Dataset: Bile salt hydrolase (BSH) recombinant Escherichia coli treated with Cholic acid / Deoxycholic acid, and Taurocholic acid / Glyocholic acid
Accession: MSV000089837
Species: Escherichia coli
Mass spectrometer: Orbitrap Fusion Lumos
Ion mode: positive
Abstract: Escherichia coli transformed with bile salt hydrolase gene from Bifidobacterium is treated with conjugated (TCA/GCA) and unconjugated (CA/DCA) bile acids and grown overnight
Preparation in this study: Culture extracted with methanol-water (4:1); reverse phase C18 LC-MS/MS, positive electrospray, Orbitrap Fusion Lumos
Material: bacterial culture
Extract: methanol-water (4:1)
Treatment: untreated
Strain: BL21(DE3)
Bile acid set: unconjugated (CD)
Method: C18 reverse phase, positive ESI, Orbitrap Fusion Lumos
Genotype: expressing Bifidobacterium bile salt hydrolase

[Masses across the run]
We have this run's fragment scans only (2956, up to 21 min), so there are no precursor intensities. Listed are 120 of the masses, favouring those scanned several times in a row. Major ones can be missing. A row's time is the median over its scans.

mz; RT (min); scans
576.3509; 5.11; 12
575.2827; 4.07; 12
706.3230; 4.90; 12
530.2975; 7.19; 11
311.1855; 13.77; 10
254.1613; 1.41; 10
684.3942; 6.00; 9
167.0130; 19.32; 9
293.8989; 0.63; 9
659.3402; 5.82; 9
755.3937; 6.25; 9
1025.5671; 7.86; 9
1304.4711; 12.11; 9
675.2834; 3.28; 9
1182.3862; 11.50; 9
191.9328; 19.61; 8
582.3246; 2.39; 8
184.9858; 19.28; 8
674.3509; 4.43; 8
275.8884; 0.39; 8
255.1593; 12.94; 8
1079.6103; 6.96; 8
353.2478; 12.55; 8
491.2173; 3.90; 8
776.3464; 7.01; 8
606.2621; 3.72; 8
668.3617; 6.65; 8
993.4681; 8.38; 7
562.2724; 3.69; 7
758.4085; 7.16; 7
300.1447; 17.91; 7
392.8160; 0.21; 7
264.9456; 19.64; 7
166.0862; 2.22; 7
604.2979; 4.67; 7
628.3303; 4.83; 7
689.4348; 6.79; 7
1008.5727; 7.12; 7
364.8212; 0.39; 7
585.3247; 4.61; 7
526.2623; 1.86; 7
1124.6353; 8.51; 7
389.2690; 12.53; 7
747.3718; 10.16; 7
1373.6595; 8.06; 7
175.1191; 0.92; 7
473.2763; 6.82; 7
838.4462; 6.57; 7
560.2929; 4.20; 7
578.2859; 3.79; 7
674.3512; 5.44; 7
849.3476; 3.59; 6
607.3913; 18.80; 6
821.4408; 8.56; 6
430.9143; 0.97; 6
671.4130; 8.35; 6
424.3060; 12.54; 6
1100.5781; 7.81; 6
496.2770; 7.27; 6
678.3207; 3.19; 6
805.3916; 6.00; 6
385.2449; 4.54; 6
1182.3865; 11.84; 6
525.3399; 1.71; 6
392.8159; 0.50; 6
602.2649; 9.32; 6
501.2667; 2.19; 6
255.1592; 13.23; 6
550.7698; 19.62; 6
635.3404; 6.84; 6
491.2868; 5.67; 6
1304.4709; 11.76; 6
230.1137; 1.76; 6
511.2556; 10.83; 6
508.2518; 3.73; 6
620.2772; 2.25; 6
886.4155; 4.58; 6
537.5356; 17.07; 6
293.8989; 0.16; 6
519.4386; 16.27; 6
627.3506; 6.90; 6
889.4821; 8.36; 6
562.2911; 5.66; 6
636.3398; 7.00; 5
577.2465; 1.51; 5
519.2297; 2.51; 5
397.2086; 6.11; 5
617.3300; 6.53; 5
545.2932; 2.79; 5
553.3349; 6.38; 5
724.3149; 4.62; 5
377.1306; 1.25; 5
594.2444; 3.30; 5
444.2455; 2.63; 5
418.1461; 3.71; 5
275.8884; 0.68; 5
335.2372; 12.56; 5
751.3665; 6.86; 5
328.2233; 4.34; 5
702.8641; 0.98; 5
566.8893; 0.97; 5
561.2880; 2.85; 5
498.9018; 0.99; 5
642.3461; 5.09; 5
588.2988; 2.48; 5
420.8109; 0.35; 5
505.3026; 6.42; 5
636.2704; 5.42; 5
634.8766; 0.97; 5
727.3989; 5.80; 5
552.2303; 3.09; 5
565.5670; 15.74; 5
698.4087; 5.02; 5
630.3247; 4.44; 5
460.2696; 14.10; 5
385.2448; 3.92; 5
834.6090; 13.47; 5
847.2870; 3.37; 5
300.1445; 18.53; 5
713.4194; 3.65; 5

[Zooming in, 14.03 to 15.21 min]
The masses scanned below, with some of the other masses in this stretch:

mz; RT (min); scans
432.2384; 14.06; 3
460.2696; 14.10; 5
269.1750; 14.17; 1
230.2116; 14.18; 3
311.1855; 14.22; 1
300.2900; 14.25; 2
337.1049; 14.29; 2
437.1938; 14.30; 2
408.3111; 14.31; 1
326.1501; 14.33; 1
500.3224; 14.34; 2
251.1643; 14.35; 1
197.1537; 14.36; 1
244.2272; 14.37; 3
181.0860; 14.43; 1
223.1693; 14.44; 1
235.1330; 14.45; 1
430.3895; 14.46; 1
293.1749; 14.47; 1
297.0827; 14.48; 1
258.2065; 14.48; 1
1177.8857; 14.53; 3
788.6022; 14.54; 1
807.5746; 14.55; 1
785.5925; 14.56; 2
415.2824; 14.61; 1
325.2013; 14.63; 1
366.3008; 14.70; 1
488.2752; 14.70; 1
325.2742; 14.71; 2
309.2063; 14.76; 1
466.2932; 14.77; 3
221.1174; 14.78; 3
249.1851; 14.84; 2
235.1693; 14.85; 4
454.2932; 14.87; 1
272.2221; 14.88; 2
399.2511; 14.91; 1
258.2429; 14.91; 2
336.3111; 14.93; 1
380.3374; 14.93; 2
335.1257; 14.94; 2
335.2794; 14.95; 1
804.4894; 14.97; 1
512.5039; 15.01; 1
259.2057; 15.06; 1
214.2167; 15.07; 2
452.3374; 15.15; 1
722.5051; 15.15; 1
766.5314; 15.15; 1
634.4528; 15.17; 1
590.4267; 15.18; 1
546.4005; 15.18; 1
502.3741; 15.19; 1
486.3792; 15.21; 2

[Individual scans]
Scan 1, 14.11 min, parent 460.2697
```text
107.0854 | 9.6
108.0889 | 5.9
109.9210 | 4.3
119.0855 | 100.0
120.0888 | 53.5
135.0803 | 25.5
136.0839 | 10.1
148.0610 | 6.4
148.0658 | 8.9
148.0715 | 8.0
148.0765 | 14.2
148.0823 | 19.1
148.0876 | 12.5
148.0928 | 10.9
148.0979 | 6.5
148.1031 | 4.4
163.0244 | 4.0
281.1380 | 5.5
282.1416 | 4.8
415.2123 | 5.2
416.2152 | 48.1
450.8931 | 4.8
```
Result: Small ions: 135.0803 C9H11O+, 119.0855 C9H11+, 107.0854 C8H11+.

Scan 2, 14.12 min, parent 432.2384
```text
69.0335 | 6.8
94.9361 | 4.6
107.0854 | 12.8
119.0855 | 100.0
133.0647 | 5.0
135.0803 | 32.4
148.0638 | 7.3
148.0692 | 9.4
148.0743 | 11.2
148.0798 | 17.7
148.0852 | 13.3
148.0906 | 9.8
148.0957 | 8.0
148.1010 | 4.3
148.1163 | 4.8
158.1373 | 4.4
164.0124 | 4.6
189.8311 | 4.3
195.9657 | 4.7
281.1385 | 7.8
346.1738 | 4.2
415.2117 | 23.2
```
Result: Best ion formula, uncertain: C24H34NO6+. (p = 0.55).
Assigned peaks: m/z 415.2117 C24H31O6+ (NH3 lost); m/z 281.1385 C15H21O5+; m/z 135.0803 C9H11O+; m/z 133.0647 C9H9O+; m/z 119.0855 C9H11+; m/z 107.0854 C8H11+; m/z 69.0335 C4H5O+

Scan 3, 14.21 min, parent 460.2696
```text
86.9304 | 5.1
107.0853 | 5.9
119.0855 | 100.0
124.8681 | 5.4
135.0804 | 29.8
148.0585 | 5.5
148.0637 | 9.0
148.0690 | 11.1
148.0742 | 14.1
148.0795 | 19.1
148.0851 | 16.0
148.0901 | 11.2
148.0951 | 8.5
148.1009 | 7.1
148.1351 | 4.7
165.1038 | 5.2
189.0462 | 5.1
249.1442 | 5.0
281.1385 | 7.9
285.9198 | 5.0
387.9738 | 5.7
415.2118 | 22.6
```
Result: Losses from the precursor: C2H7N to 415.2118. Small ions: 135.0804 C9H11O+, 119.0855 C9H11+, 107.0853 C8H11+.

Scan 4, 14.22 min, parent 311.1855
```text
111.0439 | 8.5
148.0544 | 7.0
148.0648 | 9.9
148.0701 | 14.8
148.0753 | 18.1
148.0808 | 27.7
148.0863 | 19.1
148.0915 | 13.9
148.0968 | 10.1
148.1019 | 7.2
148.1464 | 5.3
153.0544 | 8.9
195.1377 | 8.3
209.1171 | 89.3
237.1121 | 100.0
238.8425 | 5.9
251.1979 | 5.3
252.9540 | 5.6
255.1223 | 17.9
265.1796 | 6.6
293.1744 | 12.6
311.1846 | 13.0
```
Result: Best ion formula, uncertain: C17H27O5+. This spectrum alone may not be enough to confirm it. (p = 0.67).
Assigned peaks: m/z 311.1846 C17H27O5+ (precursor); m/z 293.1744 C17H25O4+ (H2O lost); m/z 265.1796 C16H25O3+ (CH2O2 lost); m/z 255.1223 C13H19O5+ (C4H8 lost); m/z 237.1121 C13H17O4+ (C4H10O lost); m/z 209.1171 C12H17O3+; m/z 195.1377 C12H19O2+; m/z 153.0544 C8H9O3+; m/z 111.0439 C6H7O2+

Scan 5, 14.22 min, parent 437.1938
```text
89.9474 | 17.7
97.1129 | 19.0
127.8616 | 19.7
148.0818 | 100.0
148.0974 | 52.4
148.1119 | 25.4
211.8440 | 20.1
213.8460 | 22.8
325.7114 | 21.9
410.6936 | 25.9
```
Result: Best ion formula, uncertain: C24H30NaO6+. This ion alone may not settle the call. Much of the strong signal is not assigned to this ion.

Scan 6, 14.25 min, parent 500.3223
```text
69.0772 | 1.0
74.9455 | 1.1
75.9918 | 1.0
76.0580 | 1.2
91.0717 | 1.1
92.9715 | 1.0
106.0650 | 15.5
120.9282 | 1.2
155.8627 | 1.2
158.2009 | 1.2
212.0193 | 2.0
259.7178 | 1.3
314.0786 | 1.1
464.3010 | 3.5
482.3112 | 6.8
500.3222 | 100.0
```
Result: Formula candidates: C26H46NO8+ 0.93. If right, neutral C26H45NO8, [M+H]+. Assuming C26H46NO8+: fragments: 482.3112 C26H44NO7+, 464.3010 C26H42NO6+, 212.0193 C8H6NO6+, 106.0650 C7H8N+. Losses from the precursor: H2O to 482.3112, 2 H2O to 464.3010.

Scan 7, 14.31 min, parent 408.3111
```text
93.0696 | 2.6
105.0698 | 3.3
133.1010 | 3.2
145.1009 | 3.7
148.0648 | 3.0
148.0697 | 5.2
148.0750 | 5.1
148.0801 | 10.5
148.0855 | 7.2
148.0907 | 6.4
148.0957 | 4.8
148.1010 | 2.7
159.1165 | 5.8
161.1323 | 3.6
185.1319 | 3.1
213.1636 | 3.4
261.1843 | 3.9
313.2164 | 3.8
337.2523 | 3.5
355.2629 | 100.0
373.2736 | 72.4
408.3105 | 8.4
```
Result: Ion formula C24H42NO4+; adduct and structure open. (p = 1.00). Class: Steroids and steroid derivatives.
Assigned peaks: m/z 408.3105 C24H42NO4+ (precursor); m/z 373.2736 C24H37O3+ (H2O + NH3 lost); m/z 355.2629 C24H35O2+ (2 H2O + NH3 lost); m/z 159.1165 C12H15+
Structure candidates, most likely first: 7alpha-hydroxy-3-oxo-5beta-cholan-24-oate, CC(CCC(=O)O)C1CCC2C3C(O)CC4CC(=O)CCC4(C)C3CCC12C as [M+NH4]+ 0.20; Apocholic acid, CC(CCC(=O)O)C1CCC2=C3CCC4CC(O)CCC4(C)C3CC(O)C21C as [M+NH4]+ 0.17; CC(CCC(=O)O)C1CCC2C3C(O)CC4CC(N)CCC4(C)C3CC(O)C12C as [M+H]+ 0.03; none of these 0.60

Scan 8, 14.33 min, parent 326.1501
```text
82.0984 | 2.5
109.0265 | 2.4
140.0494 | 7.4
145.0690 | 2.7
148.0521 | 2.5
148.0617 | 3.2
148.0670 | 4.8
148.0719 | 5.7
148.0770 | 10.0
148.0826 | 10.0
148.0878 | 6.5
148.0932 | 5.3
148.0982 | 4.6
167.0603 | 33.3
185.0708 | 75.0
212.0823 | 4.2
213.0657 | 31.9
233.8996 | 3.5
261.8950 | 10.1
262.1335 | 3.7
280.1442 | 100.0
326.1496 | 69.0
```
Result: C18H20N3O3+; most likely C18H19N3O3 as [M+H]+. No structure assigned. (p = 0.96).
Assigned peaks: m/z 326.1496 C18H20N3O3+ (precursor); m/z 280.1442 C17H18N3O+ (CH2O2 lost); m/z 213.0657 C12H9N2O2+; m/z 212.0823 C12H10N3O+; m/z 185.0708 C11H9N2O+; m/z 167.0603 C11H7N2+; m/z 140.0494 C10H6N+
Structure candidates for C18H19N3O3 [M+H]+, most likely first: CCC(C)C(NC(=O)c1cc2c(cn1)[nH]c1ccccc12)C(=O)O 0.05; CC(C)CC(NC(=O)c1nccc2c1[nH]c1ccccc12)C(=O)O (in silico) 0.04; CC(C)CC(NC(=O)c1cc2c(cn1)[nH]c1ccccc12)C(=O)O 0.03; none of these 0.88

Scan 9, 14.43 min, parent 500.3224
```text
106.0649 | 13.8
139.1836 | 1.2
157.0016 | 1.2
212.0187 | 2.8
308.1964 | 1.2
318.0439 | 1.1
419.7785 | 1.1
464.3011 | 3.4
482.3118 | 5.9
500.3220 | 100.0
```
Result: Level 4: C26H45NO8 | [M+H]+.
Assigned peaks: m/z 500.3220 C26H46NO8+ (precursor); m/z 482.3118 C26H44NO7+ (H2O lost); m/z 464.3011 C26H42NO6+ (2 H2O lost); m/z 212.0187 C8H6NO6+; m/z 106.0649 C7H8N+

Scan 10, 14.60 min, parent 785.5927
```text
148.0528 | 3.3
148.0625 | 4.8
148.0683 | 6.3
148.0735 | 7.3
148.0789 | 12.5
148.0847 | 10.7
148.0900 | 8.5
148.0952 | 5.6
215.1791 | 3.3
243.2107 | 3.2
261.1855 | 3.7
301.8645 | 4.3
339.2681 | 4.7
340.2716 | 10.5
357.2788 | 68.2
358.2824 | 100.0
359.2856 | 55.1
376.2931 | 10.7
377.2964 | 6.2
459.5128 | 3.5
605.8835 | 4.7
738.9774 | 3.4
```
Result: Best ion formula, uncertain: C48H81O8+. This ion alone may not settle the call. Much of the strong signal is not assigned to this ion.

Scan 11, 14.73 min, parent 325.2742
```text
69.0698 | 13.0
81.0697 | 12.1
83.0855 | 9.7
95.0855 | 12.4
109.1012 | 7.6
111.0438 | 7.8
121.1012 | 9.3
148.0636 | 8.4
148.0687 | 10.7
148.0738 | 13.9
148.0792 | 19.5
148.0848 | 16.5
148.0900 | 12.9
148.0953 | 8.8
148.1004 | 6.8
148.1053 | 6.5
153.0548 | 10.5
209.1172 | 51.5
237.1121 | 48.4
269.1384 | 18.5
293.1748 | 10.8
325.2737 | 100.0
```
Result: Ion formula C20H37O3+; adduct and structure open. May be an in-source fragment. Much of the strong signal is not assigned to this ion.

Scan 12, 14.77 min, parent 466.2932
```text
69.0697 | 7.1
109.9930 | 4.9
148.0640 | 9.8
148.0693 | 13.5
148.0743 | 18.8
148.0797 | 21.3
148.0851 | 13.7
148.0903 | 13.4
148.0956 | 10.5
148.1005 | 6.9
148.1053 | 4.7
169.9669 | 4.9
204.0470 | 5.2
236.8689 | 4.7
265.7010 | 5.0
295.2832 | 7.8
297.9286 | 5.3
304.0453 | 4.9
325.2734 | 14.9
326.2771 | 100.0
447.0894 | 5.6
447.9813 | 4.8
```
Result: Best ion formula, uncertain: C22H45NO7P+.

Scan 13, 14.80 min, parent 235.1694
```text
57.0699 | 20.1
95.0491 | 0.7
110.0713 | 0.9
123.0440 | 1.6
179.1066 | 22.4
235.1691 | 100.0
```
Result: [M+H]+ of C15H22O2, probably 3,5-Ditert-butyl-4-hydroxybenzaldehyde, CC(C)(C)c1cc(C=O)cc(C(C)(C)C)c1O. (p = 0.88).
Assigned peaks: m/z 235.1691 C15H23O2+ (precursor); m/z 179.1066 C11H15O2+ (piece *c1cc(C=O)cc(C(C)(C)C)c1O); m/z 123.0440 C7H7O2+; m/z 57.0699 C4H9+ (piece *C(C)(C)C)
Structure candidates for C15H22O2 [M+H]+, most likely first: 3,5-Ditert-butyl-4-hydroxybenzaldehyde, CC(C)(C)c1cc(C=O)cc(C(C)(C)C)c1O 0.88; 3,5-Di-tert-butylsalicylaldehyde, CC(C)(C)c1cc(C=O)c(O)c(C(C)(C)C)c1 0.06; none of these 0.06

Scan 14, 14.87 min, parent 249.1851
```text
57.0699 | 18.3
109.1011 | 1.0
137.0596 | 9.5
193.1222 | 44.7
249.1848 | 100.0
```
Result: [M+H]+ of C16H24O2, probably 3',5'-Bis(tert-butyl)-4'-hydroxyacetophenone, CC(=O)c1cc(C(C)(C)C)c(O)c(C(C)(C)C)c1. (p = 0.76).
Assigned peaks: m/z 249.1848 C16H25O2+ (precursor); m/z 193.1222 C12H17O2+ (piece *c1cc(C(C)=O)cc(C(C)(C)C)c1O); m/z 137.0596 C8H9O2+; m/z 57.0699 C4H9+ (piece *C(C)(C)C)
Structure candidates for C16H24O2 [M+H]+, most likely first: 3',5'-Bis(tert-butyl)-4'-hydroxyacetophenone, CC(=O)c1cc(C(C)(C)C)c(O)c(C(C)(C)C)c1 0.76; 1-(3,5-ditert-butyl-2-hydroxyphenyl)ethanone, CC(=O)c1cc(C(C)(C)C)cc(C(C)(C)C)c1O 0.03; 7-tert-butyl-2,2,8-trimethyl-3,4-dihydrochromen-6-ol, Cc1c2c(cc(O)c1C(C)(C)C)CCC(C)(C)O2 0.03; none of these 0.18

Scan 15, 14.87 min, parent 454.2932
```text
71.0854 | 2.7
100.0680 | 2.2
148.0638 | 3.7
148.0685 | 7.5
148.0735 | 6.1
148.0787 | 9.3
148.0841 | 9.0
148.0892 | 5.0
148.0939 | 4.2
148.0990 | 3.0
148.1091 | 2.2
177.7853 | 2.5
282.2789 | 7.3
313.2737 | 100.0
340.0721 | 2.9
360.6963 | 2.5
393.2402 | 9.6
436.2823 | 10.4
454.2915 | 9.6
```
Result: Lipid: LPE 16:0 (C21H44NO7P, [M+H]+).
Assigned peaks: m/z 454.2915 C21H45NO7P+ (precursor); m/z 436.2823 C21H43NO6P+ (H2O lost); m/z 393.2402 C19H38O6P+ (C2H7NO lost); m/z 313.2737 C19H37O3+; m/z 282.2789 C18H36NO+

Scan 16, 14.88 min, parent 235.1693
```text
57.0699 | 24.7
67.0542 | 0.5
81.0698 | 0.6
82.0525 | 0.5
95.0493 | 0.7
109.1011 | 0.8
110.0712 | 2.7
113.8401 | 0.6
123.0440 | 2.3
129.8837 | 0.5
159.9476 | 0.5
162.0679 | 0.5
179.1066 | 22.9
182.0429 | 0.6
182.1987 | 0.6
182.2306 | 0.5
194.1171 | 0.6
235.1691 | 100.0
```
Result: [M+H]+ of C15H22O2, probably 3,5-Ditert-butyl-4-hydroxybenzaldehyde, CC(C)(C)c1cc(C=O)cc(C(C)(C)C)c1O. (p = 0.87).
Assigned peaks: m/z 235.1691 C15H23O2+ (precursor); m/z 179.1066 C11H15O2+ (piece *c1cc(C=O)cc(C(C)(C)C)c1O); m/z 123.0440 C7H7O2+; m/z 57.0699 C4H9+ (piece *C(C)(C)C)
Structure candidates for C15H22O2 [M+H]+, most likely first: 3,5-Ditert-butyl-4-hydroxybenzaldehyde, CC(C)(C)c1cc(C=O)cc(C(C)(C)C)c1O 0.87; 3,5-Di-tert-butylsalicylaldehyde, CC(C)(C)c1cc(C=O)c(O)c(C(C)(C)C)c1 0.06; none of these 0.07

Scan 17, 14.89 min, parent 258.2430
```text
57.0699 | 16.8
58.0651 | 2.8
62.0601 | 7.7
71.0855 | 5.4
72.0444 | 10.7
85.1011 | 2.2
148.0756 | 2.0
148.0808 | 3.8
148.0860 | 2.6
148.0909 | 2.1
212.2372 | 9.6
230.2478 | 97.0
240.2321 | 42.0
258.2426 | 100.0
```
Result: C15H32NO2+; most likely C15H31NO2 as [M+H]+. No structure assigned. (p = 0.92).
Assigned peaks: m/z 258.2426 C15H32NO2+ (precursor); m/z 240.2321 C15H30NO+ (H2O lost); m/z 230.2478 C14H32NO+ (CO lost); m/z 212.2372 C14H30N+ (CH2O2 lost); m/z 72.0444 C3H6NO+; m/z 71.0855 C5H11+; m/z 62.0601 C2H8NO+; m/z 57.0699 C4H9+
Structure candidates for C15H31NO2 [M+H]+, most likely first: CCCCCCCCCCCCN(C=O)CCO (in silico) 0.20; none of these 0.80

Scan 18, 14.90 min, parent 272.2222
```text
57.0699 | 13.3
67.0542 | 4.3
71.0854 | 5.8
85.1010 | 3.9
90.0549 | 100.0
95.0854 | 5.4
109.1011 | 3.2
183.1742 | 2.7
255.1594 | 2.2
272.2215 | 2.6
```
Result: C15H30NO3+; most likely C15H29NO3 as [M+H]+. No structure assigned. (p = 0.96). Class: Carboxylic acids and derivatives.
Assigned peaks: m/z 272.2215 C15H30NO3+ (precursor); m/z 95.0854 C7H11+; m/z 90.0549 C3H8NO2+; m/z 71.0854 C5H11+; m/z 67.0542 C5H7+; m/z 57.0699 C4H9+

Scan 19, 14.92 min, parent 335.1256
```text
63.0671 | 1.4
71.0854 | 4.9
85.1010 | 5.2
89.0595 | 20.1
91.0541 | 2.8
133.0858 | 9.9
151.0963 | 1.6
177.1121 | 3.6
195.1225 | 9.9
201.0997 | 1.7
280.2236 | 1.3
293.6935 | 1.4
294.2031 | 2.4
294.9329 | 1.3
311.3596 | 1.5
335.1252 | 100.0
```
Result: Formula candidates: C14H24O7P+ 0.77. If right, neutral C14H23O7P, [M+H]+. Assuming C14H24O7P+: assigned ions: 177.1121 C8H17O4+, 151.0963 C6H15O4+, 133.0858 C6H13O3+, 91.0541 C7H7+, 89.0595 C4H9O2+, 85.1010 C6H13+, 71.0854 C5H11+.

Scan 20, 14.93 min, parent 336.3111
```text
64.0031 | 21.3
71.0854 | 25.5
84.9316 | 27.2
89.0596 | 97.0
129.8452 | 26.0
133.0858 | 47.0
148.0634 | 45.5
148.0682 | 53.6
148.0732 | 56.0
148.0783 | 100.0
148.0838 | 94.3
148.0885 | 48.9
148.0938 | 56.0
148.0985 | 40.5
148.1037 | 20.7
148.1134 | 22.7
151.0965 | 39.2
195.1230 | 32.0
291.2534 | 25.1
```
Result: Losses from the precursor: C2H7N to 291.2534. Small ions: 151.0965 C6H15O4+, 133.0858 C6H13O3+, 89.0596 C4H9O2+, 71.0854 C5H11+. Commonly read as 133.0858 (polyethylene glycol unit), 89.0596 (polyethylene glycol unit), though other structures fit.

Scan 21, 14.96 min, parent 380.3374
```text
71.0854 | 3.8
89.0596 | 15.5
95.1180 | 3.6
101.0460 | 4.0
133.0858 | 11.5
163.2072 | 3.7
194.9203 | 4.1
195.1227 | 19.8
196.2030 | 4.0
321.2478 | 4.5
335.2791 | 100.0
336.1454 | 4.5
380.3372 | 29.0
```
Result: [M+NH4]+ of C20H42O5; probably 3,6,9,12-Tetraoxatetracosan-1-ol, CCCCCCCCCCCCOCCOCCOCCOCCO or a near isomer. (p = 0.75).
Assigned peaks: m/z 380.3372 C20H46NO5+ (precursor); m/z 335.2791 C18H39O5+ (C2H7N lost); m/z 195.1227 C8H19O5+

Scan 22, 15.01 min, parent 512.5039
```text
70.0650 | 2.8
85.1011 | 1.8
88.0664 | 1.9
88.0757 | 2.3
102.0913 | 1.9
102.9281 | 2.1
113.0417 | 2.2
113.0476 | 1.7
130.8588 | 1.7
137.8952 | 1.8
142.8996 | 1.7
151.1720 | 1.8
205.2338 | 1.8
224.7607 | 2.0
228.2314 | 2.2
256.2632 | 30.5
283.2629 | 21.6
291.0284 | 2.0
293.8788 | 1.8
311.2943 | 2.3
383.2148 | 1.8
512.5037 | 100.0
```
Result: Ion formula C32H66NO3+; adduct and structure open. (p = 0.99).
Assigned peaks: m/z 512.5037 C32H66NO3+ (precursor); m/z 311.2943 C20H39O2+; m/z 283.2629 C18H35O2+; m/z 256.2632 C16H34NO+; m/z 228.2314 C14H30NO+; m/z 102.0913 C5H12NO+; m/z 88.0757 C4H10NO+; m/z 85.1011 C6H13+; m/z 70.0650 C4H8N+

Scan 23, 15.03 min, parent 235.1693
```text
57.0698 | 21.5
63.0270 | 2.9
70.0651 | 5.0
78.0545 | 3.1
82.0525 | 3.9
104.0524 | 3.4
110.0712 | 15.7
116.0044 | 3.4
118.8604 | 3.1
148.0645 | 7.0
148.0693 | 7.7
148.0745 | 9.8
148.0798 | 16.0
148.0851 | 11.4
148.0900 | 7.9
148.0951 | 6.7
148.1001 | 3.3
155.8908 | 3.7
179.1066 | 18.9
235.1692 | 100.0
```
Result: Losses from the precursor: C4H8 to 179.1066. Small ions: 70.0651 C4H8N+, 57.0698 C4H9+. Commonly read as 70.0651 (proline immonium), though other structures fit.

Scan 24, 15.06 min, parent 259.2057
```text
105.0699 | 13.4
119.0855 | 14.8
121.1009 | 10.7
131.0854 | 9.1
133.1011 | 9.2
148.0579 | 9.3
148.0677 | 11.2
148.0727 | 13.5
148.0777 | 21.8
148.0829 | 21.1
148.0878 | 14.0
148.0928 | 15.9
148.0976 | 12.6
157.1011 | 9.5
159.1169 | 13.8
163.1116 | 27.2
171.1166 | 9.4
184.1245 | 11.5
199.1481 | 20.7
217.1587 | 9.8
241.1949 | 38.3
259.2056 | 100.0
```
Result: Ion formula C18H27O+; adduct and structure open. (p = 1.00).
Assigned peaks: m/z 259.2056 C18H27O+ (precursor); m/z 241.1949 C18H25+ (H2O lost); m/z 217.1587 C15H21O+ (C3H6 lost); m/z 199.1481 C15H19+ (C3H8O lost); m/z 184.1245 C14H16+•; m/z 171.1166 C13H15+ (C5H12O lost); m/z 163.1116 C11H15O+ (C7H12 lost); m/z 159.1169 C12H15+; m/z 157.1011 C12H13+; m/z 133.1011 C10H13+; m/z 131.0854 C10H11+; m/z 121.1009 C9H13+; m/z 119.0855 C9H11+; m/z 105.0699 C8H9+

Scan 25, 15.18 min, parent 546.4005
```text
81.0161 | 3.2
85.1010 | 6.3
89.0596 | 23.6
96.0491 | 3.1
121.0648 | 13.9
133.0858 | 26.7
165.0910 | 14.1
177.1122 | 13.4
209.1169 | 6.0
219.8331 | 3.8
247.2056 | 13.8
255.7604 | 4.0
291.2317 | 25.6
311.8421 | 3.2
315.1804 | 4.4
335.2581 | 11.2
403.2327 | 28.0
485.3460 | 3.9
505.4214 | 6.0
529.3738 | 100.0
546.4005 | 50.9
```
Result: C29H56NO8+; most likely C29H52O8 as [M+NH4]+. No structure assigned. (p = 0.98).
Assigned peaks: m/z 546.4005 C29H56NO8+ (precursor); m/z 529.3738 C29H53O8+ (NH3 lost); m/z 403.2327 C20H35O8+; m/z 315.1804 C16H27O6+; m/z 291.2317 C19H31O2+; m/z 247.2056 C17H27O+; m/z 209.1169 C12H17O3+; m/z 165.0910 C10H13O2+; m/z 121.0648 C8H9O+; m/z 85.1010 C6H13+
Structure candidates for C29H52O8 [M+NH4]+, most likely first: CCCCCCC(C)(C)c1ccc(OCCOCCOCCOCCOCCOCCOCCO)cc1 0.31; CCCCCCCCCc1ccc(OCCOCCOCCOCCOCCOCCOCCO)cc1 0.15; CCC(C)CCC(CC)c1ccc(OCCOCCOCCOCCOCCOCCOCCO)cc1 0.05; CC(C)CCCCCCc1ccc(OCCOCCOCCOCCOCCOCCOCCO)cc1 0.04; none of these 0.45

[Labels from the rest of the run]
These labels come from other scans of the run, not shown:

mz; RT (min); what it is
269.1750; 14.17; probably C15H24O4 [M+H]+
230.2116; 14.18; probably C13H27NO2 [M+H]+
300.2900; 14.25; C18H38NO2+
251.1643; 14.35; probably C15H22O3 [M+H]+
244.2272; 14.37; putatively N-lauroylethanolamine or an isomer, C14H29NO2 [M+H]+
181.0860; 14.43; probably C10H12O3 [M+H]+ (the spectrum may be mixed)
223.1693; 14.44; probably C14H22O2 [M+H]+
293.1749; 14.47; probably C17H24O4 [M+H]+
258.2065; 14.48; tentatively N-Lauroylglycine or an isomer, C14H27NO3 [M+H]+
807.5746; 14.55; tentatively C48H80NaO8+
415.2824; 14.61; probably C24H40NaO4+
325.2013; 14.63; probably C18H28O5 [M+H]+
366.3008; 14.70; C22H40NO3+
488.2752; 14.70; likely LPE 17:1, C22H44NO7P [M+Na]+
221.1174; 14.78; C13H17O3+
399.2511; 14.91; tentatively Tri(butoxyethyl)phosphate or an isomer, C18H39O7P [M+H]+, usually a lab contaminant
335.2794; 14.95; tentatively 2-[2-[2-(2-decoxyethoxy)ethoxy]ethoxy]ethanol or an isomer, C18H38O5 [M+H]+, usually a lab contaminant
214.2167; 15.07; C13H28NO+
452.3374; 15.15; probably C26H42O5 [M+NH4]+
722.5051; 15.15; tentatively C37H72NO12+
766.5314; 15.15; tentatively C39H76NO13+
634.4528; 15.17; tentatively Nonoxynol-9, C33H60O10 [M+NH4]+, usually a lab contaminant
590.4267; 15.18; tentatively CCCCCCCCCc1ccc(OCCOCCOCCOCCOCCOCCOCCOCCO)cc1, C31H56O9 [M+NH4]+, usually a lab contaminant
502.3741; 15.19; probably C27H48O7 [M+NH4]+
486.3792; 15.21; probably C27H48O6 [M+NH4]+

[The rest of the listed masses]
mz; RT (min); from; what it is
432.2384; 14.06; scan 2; tentatively C24H34NO6+
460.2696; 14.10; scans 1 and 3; unknown
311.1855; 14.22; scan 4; tentatively C17H27O5+
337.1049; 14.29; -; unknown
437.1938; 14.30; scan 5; tentatively C24H30NaO6+ (the spectrum may be mixed)
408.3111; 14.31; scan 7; C24H42NO4+
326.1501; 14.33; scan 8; probably C18H19N3O3 [M+H]+
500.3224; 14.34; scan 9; probably C26H45NO8 [M+H]+
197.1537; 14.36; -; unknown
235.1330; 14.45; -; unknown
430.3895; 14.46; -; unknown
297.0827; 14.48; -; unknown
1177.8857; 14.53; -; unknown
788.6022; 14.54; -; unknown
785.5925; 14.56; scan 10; tentatively C48H81O8+ (the spectrum may be mixed)
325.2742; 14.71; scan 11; probably C20H37O3+ (the spectrum may be mixed)
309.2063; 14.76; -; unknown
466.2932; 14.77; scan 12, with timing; probably [M+H]+ of the molecule that gives 488.2752 (likely LPE 17:1)
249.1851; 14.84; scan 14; likely 3',5'-Bis(tert-butyl)-4'-hydroxyacetophenone, C16H24O2 [M+H]+, usually a lab contaminant
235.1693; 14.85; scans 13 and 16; likely 3,5-Ditert-butyl-4-hydroxybenzaldehyde, C15H22O2 [M+H]+, usually a lab contaminant
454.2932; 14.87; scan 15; LPE 16:0, C21H44NO7P [M+H]+
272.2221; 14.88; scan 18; probably C15H29NO3 [M+H]+
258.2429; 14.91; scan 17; probably C15H31NO2 [M+H]+
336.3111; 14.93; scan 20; unknown
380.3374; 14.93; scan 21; likely 3,6,9,12-Tetraoxatetracosan-1-ol or an isomer, C20H42O5 [M+NH4]+, usually a lab contaminant
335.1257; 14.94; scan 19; unknown
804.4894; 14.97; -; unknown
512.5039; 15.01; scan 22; C32H66NO3+
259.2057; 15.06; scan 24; C18H27O+
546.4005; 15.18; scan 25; probably C29H52O8 [M+NH4]+

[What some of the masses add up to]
- At 14.70 min, 2 masses probably come from one molecule, likely LPE 17:1 (C22H44NO7P): 488.2752 [M+Na]+ and 466.2932 [M+H]+.